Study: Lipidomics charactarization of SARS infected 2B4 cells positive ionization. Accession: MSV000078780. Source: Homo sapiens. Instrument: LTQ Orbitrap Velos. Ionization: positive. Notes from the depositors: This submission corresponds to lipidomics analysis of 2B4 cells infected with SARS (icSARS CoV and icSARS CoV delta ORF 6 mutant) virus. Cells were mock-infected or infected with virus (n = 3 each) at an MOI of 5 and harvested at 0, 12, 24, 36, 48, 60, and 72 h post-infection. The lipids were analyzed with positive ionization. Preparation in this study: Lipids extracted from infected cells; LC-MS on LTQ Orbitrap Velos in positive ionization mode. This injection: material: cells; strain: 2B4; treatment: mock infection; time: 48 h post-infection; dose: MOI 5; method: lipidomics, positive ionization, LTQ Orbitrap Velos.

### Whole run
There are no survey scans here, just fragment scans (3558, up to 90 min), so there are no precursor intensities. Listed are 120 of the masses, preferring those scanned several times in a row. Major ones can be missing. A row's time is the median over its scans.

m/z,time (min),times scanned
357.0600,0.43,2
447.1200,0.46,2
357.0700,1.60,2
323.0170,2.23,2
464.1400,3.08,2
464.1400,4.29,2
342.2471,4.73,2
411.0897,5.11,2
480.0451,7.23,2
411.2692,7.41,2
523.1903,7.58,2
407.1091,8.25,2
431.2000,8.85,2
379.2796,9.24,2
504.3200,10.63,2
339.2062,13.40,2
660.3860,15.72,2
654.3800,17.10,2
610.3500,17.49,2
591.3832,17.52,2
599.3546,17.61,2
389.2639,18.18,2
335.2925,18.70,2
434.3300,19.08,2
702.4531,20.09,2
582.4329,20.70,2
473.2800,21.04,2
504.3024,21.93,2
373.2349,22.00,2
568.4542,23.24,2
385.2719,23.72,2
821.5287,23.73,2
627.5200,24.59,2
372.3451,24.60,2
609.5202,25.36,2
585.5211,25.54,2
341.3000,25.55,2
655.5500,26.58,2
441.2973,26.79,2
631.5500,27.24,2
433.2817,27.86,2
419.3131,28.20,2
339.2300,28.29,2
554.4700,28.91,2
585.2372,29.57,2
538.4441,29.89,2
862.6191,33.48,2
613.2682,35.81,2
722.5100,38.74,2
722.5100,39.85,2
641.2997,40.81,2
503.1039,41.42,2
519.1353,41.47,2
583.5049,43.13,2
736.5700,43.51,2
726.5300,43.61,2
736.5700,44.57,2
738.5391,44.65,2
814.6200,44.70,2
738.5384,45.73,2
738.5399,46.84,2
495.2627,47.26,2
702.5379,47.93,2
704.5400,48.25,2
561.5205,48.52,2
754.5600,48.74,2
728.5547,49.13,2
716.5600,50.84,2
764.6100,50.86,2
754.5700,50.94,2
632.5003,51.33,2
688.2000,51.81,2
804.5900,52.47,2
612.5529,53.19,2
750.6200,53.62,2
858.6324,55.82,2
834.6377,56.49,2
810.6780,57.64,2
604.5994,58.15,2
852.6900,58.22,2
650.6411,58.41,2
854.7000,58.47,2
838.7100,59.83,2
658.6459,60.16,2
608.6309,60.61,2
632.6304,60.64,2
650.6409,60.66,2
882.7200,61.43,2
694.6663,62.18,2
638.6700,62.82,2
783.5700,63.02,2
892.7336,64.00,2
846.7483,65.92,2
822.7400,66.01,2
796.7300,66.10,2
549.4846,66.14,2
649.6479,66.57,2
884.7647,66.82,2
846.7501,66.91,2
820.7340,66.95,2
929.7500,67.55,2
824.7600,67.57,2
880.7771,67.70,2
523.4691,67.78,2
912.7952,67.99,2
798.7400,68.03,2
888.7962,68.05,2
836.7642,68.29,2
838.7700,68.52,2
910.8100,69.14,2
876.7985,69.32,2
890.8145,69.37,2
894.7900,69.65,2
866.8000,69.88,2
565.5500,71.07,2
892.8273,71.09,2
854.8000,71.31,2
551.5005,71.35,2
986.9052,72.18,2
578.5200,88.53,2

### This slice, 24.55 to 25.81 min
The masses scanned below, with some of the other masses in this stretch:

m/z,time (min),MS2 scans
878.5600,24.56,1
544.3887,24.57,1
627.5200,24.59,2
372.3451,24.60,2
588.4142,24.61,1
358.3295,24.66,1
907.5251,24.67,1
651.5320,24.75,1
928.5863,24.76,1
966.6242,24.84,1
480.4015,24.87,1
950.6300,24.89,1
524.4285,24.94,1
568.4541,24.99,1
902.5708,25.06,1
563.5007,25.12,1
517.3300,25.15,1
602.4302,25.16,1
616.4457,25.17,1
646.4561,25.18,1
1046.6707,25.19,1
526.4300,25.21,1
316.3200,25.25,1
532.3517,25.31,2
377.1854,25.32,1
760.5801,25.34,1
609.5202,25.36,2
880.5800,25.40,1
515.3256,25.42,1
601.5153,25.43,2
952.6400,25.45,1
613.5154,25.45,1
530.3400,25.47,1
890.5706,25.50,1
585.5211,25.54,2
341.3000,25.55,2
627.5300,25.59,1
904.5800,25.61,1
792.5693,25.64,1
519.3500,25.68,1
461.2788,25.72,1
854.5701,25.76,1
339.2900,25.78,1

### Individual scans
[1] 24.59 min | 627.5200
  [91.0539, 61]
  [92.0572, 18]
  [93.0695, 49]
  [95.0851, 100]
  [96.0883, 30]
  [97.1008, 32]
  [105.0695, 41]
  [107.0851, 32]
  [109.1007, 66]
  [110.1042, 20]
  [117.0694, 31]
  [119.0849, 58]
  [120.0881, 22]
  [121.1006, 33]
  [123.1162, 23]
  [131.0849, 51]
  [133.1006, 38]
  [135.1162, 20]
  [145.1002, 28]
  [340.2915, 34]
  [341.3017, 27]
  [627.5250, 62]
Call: Low-mass fragments fit 145.1002 C11H13+, 135.1162 C10H15+, 133.1006 C10H13+, 131.0849 C10H11+, 123.1162 C9H15+, 121.1006 C9H13+, 119.0849 C9H11+, 117.0694 C9H9+, 109.1007 C8H13+, 107.0851 C8H11+, 105.0695 C8H9+, 97.1008 C7H13+, 95.0851 C7H11+, 93.0695 C7H9+, 91.0539 C7H7+. Often a marker: 91.0539 (benzyl or tropylium); isomers are possible.

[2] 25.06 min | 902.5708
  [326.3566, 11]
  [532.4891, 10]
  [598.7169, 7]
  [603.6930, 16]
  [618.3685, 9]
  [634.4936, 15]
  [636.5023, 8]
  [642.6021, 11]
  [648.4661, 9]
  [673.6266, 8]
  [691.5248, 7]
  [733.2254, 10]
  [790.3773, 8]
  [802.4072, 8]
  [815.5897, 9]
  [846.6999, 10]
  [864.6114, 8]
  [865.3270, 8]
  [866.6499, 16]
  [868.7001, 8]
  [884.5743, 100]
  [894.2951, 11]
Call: Ion formula probably C47H85NO13P+. Another ion of the same compound would help confirm this. Some main peaks are unassigned, so the spectrum may be mixed.

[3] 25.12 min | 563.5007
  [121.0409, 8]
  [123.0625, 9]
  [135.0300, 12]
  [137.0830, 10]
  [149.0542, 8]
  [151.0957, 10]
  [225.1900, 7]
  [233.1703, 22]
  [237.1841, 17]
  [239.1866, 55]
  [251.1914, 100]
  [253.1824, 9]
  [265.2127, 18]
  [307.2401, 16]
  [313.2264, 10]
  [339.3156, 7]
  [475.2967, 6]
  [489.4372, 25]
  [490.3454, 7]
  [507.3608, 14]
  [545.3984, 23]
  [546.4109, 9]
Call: The ion is C36H67O4+. This scan alone may not settle the call.

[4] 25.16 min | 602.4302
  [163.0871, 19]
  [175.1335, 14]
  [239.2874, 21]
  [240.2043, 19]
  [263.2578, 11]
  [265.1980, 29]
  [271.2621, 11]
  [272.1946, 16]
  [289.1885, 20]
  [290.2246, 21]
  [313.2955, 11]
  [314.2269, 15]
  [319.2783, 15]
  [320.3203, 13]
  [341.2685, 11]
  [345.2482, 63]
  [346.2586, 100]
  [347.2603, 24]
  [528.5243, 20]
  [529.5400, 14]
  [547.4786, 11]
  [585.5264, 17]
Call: No confident match or formula.

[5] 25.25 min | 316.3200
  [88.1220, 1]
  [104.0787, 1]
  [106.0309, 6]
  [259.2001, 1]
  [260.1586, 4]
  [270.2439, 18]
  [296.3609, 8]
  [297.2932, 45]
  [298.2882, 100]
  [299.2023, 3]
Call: Ion formula probably C19H42NO2+. This scan alone may not settle the call.

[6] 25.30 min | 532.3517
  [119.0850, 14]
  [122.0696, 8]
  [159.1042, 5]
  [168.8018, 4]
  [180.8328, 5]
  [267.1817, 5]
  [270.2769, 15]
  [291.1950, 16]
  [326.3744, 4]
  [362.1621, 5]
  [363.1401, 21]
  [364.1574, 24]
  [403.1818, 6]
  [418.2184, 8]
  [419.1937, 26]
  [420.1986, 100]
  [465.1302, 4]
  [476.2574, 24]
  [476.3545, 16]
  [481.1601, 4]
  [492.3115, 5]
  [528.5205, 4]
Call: Ion formula probably C31H51NO4P+. Another ion of the same compound would help confirm this. Some main peaks are unassigned, so the spectrum may be mixed.

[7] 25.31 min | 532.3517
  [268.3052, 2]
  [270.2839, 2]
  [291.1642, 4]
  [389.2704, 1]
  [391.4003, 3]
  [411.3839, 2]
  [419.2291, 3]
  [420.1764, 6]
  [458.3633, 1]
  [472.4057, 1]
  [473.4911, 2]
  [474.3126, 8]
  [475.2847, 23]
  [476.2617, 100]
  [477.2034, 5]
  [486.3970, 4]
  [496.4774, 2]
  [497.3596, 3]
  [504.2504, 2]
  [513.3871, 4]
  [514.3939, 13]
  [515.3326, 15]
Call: Ion formula probably C31H51NO4P+. Another ion of the same compound would help confirm this. Some main peaks are unassigned, so the spectrum may be mixed.

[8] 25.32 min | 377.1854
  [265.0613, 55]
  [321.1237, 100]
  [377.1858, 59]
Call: Ion formula probably C21H30O4P+. (p = 0.65). Class: Organic phosphoric acids and derivatives.
Assigned peaks:
377.1858 C21H30O4P+ precursor
321.1237 C17H22O4P+ (loss of C4H8)
265.0613 C13H14O4P+ (loss of C8H16)
Chance of each structure for C21H29O4P [M+H]+:
bis(4-tert-butylphenyl) methyl phosphate, COP(=O)(Oc1ccc(C(C)(C)C)cc1)Oc1ccc(C(C)(C)C)cc1, p=0.21
bis(2-tert-butylphenyl) methyl phosphate, COP(=O)(Oc1ccccc1C(C)(C)C)Oc1ccccc1C(C)(C)C, p=0.04
other, p=0.75

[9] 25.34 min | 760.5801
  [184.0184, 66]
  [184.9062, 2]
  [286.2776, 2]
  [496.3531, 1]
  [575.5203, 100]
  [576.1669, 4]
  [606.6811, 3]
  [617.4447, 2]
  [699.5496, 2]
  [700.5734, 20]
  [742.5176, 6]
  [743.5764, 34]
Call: Ion formula probably C42H83NO8P+.

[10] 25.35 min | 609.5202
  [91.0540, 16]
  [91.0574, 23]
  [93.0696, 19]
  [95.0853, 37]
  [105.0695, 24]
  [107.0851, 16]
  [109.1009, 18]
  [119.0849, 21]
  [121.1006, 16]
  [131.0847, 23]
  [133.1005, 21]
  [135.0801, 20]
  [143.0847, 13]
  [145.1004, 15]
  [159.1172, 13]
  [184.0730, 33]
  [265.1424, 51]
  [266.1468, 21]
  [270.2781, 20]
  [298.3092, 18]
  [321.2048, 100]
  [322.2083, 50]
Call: Low-mass fragments fit 145.1004 C11H13+, 143.0847 C11H11+, 135.0801 C9H11O+, 133.1005 C10H13+, 131.0847 C10H11+, 121.1006 C9H13+, 119.0849 C9H11+, 109.1009 C8H13+, 107.0851 C8H11+, 105.0695 C8H9+, 95.0853 C7H11+, 93.0696 C7H9+, 91.0540 C7H7+. Often a marker: 91.0540 (benzyl or tropylium); isomers are possible.

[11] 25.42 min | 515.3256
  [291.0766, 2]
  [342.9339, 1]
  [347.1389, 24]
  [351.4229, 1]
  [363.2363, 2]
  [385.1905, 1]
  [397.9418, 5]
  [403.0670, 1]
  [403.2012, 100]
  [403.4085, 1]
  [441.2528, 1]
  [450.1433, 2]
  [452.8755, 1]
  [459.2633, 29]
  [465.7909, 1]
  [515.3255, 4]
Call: C31H48O4P+; most likely C31H47O4P as [M+H]+. No structure assigned. (p = 0.85).
Assigned peaks:
515.3255 C31H48O4P+ precursor
459.2633 C27H40O4P+ (loss of C4H8)
403.2012 C23H32O4P+ (loss of C8H16)
347.1389 C19H24O4P+ (loss of C12H24)

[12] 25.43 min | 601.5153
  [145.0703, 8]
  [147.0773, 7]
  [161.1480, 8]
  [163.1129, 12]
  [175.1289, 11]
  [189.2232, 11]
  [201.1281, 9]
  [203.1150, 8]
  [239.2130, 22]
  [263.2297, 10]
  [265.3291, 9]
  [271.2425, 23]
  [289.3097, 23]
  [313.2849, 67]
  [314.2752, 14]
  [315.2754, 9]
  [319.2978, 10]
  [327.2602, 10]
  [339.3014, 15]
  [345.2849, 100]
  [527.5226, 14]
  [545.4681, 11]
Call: Ion formula probably C39H69O4+. Some main peaks are unassigned, so the spectrum may be mixed.

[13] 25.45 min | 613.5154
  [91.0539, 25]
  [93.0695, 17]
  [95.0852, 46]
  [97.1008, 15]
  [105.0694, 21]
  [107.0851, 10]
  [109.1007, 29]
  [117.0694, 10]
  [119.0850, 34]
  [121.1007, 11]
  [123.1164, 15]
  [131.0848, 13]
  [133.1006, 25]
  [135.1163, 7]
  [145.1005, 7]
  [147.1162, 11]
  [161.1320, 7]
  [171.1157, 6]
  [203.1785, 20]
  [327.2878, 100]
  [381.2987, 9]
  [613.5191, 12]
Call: Ion formula probably C40H69O4+.
Assigned peaks:
613.5191 C40H69O4+ precursor
381.2987 C23H41O4+
327.2878 C20H39O3+
203.1785 C15H23+
171.1157 C13H15+
161.1320 C12H17+
147.1162 C11H15+
145.1005 C11H13+
135.1163 C10H15+
133.1006 C10H13+
131.0848 C10H11+
123.1164 C9H15+
121.1007 C9H13+
119.0850 C9H11+
117.0694 C9H9+
109.1007 C8H13+
107.0851 C8H11+
105.0694 C8H9+
97.1008 C7H13+
95.0852 C7H11+
93.0695 C7H9+
91.0539 C7H7+

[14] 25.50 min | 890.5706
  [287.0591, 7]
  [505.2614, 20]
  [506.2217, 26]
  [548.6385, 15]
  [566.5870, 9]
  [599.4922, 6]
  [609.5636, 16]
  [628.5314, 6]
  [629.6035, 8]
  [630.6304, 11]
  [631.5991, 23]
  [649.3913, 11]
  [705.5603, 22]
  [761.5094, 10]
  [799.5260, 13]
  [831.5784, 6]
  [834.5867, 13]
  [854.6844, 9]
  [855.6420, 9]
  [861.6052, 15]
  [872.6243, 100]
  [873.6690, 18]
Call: Ion formula probably C46H85NO13P+.

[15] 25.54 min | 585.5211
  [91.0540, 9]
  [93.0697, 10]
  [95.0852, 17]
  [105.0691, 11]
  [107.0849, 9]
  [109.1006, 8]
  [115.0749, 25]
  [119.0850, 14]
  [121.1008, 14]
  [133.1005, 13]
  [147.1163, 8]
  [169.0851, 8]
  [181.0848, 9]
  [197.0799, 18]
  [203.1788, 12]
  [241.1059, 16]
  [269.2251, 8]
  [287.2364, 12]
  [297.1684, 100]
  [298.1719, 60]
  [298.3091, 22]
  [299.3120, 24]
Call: Low-mass fragments fit 147.1163 C11H15+, 133.1005 C10H13+, 121.1008 C9H13+, 119.0850 C9H11+, 115.0749 C6H11O2+, 109.1006 C8H13+, 107.0849 C8H11+, 105.0691 C8H9+, 95.0852 C7H11+, 93.0697 C7H9+, 91.0540 C7H7+.

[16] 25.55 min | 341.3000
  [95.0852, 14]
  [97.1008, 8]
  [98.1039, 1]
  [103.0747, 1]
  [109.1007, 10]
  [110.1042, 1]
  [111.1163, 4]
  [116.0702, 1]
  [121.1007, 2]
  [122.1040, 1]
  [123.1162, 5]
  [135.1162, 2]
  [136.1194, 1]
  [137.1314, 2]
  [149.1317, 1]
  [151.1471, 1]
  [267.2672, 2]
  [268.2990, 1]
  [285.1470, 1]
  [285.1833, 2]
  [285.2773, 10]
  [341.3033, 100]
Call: Low-mass fragments fit 137.1314 C10H17+, 135.1162 C10H15+, 123.1162 C9H15+, 121.1007 C9H13+, 116.0702 C5H10NO2+, 111.1163 C8H15+, 109.1007 C8H13+, 103.0747 C5H11O2+, 97.1008 C7H13+, 95.0852 C7H11+.

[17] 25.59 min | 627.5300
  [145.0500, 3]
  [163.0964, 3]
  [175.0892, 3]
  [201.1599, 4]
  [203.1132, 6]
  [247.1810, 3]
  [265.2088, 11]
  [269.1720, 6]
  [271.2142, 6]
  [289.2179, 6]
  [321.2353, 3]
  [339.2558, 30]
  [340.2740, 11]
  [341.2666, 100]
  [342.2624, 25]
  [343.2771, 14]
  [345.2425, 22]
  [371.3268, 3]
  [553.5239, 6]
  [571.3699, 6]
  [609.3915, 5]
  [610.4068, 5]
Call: Ion formula probably C41H71O4+.
Assigned peaks:
341.2666 C20H37O4+
340.2740 C24H36O+•

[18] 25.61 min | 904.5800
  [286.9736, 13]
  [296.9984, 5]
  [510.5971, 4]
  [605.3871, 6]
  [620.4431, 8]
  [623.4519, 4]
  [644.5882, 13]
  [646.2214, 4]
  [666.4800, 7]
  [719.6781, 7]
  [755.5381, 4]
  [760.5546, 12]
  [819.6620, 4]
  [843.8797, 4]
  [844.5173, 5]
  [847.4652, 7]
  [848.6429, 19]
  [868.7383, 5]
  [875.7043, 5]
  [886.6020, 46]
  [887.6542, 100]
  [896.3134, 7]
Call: Ion formula probably C47H85NO13P+. The selected precursor is its M+2 isotope peak.

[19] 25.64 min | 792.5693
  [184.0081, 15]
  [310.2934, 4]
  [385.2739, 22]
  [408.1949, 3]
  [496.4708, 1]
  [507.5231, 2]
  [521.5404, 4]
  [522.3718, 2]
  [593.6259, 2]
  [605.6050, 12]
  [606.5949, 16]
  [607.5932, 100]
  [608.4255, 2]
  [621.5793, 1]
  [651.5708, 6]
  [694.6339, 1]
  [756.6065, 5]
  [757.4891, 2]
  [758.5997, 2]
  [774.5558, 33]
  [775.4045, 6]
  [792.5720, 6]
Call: Likely the lipid PS 36:0 (C42H82NO10P, [M+H]+). This scan alone may not settle the call. (p = 0.73).
Assigned peaks:
792.5720 C42H83NO10P+ precursor
385.2739 C28H35N+•

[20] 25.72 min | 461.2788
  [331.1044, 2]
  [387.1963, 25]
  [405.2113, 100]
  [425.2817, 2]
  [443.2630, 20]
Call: Not annotated.

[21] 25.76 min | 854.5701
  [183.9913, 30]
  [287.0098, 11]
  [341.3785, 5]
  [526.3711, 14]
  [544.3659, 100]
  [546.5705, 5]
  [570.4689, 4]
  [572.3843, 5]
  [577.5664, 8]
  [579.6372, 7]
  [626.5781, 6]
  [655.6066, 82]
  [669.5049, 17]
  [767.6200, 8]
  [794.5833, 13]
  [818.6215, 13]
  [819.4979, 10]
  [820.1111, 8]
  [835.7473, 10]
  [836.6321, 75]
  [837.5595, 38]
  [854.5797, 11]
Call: Ion formula probably C43H85NO13P+. This scan alone may not settle the call.

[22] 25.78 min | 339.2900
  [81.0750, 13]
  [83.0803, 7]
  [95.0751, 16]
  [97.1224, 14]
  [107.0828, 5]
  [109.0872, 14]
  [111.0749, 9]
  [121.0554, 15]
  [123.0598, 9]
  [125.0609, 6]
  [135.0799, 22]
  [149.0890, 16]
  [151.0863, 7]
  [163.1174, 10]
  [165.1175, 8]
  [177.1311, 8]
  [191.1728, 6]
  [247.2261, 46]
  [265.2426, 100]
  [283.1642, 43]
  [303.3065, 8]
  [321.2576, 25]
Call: Low-mass fragments fit 135.0799 C9H11O+.

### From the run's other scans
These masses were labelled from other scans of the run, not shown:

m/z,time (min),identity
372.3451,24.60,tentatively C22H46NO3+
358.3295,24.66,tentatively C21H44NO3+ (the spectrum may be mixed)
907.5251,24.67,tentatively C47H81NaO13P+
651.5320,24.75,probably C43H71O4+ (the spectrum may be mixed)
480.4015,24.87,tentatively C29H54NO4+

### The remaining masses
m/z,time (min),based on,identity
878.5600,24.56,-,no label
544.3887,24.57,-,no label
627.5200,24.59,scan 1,no label
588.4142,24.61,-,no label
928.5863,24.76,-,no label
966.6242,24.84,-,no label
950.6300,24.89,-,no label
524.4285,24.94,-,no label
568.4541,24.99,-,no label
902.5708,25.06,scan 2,tentatively C47H85NO13P+ (the spectrum may be mixed)
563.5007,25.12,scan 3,probably C36H67O4+
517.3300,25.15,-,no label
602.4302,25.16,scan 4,no label
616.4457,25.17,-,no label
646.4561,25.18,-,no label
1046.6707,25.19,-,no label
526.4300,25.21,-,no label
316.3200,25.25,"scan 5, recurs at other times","tentatively C19H42NO2+ (perhaps background, or a peak's tail)"
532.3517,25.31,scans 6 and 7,tentatively C31H51NO4P+ (the spectrum may be mixed)
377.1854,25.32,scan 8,tentatively C21H30O4P+
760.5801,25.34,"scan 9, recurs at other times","tentatively C42H83NO8P+ (perhaps background, or a peak's tail)"
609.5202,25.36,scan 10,no label
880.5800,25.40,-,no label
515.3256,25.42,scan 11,probably C31H47O4P [M+H]+
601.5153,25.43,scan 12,tentatively C39H69O4+ (the spectrum may be mixed)
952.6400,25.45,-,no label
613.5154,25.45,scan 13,tentatively C40H69O4+
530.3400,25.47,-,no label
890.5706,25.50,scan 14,tentatively C46H85NO13P+
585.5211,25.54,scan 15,no label
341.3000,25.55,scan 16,no label
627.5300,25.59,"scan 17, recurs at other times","tentatively C41H71O4+ (perhaps background, or a peak's tail)"
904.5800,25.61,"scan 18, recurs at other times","perhaps an isotope peak of C47H85NO13P+ (perhaps background, or a peak's tail)"
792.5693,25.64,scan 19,"likely PS 36:0, C42H82NO10P [M+H]+"
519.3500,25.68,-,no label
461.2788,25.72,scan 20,no label
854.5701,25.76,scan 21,tentatively C43H85NO13P+
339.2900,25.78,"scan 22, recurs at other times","no label (perhaps background, or a peak's tail)"